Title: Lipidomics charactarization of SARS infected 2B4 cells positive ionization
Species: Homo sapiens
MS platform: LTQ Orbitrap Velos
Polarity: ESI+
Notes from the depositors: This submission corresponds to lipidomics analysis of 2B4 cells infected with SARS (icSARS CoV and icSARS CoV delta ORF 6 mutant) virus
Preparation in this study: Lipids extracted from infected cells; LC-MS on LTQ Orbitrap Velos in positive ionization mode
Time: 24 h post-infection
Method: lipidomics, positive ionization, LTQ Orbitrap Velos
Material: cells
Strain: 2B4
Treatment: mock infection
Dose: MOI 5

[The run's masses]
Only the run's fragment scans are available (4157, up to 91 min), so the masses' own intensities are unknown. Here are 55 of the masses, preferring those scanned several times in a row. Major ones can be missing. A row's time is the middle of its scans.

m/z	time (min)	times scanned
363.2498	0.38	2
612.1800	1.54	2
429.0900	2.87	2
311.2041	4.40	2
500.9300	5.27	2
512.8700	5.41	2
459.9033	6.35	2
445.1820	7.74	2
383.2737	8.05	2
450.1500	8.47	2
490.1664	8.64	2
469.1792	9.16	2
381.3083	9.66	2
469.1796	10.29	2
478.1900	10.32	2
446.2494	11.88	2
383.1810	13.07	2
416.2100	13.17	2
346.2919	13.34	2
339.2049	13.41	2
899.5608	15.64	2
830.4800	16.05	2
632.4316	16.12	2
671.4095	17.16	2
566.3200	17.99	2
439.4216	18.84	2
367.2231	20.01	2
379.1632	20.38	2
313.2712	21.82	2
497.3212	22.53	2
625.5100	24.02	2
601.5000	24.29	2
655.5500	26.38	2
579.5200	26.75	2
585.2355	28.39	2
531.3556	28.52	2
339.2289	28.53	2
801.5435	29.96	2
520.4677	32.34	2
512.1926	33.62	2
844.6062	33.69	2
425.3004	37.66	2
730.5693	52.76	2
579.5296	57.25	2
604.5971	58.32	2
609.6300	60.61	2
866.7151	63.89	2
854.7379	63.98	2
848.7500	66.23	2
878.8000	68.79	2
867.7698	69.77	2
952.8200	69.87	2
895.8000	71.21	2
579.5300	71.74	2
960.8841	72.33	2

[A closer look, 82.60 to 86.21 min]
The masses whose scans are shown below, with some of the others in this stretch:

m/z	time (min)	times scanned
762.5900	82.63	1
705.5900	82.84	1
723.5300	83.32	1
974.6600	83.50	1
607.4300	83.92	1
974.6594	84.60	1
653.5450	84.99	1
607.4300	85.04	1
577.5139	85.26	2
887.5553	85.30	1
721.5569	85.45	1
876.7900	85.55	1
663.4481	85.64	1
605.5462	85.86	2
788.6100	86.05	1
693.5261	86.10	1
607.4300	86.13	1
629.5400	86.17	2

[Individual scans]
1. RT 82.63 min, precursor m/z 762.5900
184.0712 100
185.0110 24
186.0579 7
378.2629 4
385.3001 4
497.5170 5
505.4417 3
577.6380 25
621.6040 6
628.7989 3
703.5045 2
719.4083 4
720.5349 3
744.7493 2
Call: PC 34:0, C42H84NO8P, [M+H]+; phosphatidylcholine by its class-specific fragments.
Peaks:
184.0712 = C5H15NO4P+

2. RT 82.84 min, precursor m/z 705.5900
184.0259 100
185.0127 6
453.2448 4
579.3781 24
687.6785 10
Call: Tentative formulas, best first: C46H77N2O3+, score 0.09. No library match.

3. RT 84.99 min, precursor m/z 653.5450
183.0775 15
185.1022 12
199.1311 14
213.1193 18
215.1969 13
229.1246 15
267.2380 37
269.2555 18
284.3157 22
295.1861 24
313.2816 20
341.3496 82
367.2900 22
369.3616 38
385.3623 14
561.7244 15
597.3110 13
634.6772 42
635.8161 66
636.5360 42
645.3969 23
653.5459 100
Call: No confident formula. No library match.

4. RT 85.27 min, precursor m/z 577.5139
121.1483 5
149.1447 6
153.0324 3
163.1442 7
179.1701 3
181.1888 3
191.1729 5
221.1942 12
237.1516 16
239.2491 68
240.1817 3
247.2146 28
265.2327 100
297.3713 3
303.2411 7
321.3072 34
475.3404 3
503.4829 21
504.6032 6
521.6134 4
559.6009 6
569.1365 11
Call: Composition C37H69O4+; not identified further. A better scan would help confirm this.

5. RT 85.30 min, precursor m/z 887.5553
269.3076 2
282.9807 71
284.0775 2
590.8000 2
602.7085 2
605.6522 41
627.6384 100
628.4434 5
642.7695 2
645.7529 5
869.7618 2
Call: Best ion formula, uncertain: C47H84O13P+. A better scan would help confirm this.

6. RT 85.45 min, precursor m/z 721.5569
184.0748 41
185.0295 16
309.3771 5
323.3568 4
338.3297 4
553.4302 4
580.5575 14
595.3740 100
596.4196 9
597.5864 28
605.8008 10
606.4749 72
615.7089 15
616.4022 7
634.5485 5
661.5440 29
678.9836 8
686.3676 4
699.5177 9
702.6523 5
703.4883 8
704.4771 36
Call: Best ion formula, uncertain: C42H78N2O5P+. A better scan would help confirm this.

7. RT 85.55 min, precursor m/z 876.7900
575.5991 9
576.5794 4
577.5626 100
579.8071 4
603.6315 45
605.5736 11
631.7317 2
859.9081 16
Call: Best ion formula, uncertain: C55H106NO6+. A better scan would help confirm this.

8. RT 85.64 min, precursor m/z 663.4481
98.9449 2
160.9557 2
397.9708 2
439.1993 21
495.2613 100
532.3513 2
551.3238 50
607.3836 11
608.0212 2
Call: Likely Tris(2,4-di-tert-butylphenyl)phosphate, CC(C)(C)c1ccc(OP(=O)(Oc2ccc(C(C)(C)C)cc2C(C)(C)C)Oc2ccc(C(C)(C)C)cc2C(C)(C)C)c(C(C)(C)C)c1 or a close isomer (C42H63O4P, [M+H]+). (p = 0.75). Likely class: Organic phosphoric acids and derivatives.
Peaks:
439.1993 = C26H32O4P+
495.2613 = C30H40O4P+ (loss of C12H24)
551.3238 = C34H48O4P+ (loss of C8H16)
607.3836 = C38H56O4P+ (loss of C4H8)
Candidates for C42H63O4P [M+H]+, with the chance of each:
Tris(2,4-di-tert-butylphenyl)phosphate, CC(C)(C)c1ccc(OP(=O)(Oc2ccc(C(C)(C)C)cc2C(C)(C)C)Oc2ccc(C(C)(C)C)cc2C(C)(C)C)c(C(C)(C)C)c1: 0.43
tris(3,5-ditert-butylphenyl) phosphate, CC(C)(C)c1cc(OP(=O)(Oc2cc(C(C)(C)C)cc(C(C)(C)C)c2)Oc2cc(C(C)(C)C)cc(C(C)(C)C)c2)cc(C(C)(C)C)c1: 0.04
none of these: 0.53

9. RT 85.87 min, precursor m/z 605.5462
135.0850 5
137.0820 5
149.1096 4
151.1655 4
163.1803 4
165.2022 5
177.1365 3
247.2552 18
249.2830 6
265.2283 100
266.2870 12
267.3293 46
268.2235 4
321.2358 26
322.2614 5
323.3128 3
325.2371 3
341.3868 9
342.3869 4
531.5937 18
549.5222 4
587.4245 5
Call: Composition C39H73O4+; not identified further. A better scan would help confirm this.

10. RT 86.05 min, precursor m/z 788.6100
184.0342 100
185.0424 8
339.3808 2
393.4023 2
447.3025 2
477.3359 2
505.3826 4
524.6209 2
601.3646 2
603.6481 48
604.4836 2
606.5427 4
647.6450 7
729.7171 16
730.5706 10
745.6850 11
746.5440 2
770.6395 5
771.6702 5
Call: Best ion formula, uncertain: C44H87NO8P+.

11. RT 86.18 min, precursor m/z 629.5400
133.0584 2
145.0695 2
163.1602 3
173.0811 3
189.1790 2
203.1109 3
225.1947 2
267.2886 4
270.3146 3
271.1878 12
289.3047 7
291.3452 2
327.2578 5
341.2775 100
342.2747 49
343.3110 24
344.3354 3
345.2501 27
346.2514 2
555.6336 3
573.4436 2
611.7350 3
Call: Tentative formulas, best first: C36H73N2O6+, score 0.21. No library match.

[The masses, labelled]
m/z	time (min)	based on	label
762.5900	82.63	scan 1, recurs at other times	PC 34:0, C42H84NO8P [M+H]+ (perhaps background, or a peak's tail)
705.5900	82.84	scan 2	unknown
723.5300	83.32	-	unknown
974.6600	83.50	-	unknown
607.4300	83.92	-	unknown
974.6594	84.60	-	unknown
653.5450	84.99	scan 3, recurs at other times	unknown (perhaps background, or a peak's tail)
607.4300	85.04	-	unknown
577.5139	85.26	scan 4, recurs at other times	probably C37H69O4+ (perhaps background, or a peak's tail)
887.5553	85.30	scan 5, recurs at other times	tentatively C47H84O13P+ (perhaps background, or a peak's tail)
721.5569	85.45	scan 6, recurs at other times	tentatively C42H78N2O5P+ (perhaps background, or a peak's tail)
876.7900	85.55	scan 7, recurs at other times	tentatively C55H106NO6+ (perhaps background, or a peak's tail)
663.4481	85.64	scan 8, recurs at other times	likely Tris(2,4-di-tert-butylphenyl)phosphate or an isomer, C42H63O4P [M+H]+, usually a lab contaminant (perhaps background, or a peak's tail)
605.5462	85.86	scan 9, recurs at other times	probably C39H73O4+ (perhaps background, or a peak's tail)
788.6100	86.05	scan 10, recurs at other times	tentatively C44H87NO8P+ (perhaps background, or a peak's tail)
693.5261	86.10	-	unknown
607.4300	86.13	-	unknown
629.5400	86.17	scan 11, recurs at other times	unknown (perhaps background, or a peak's tail)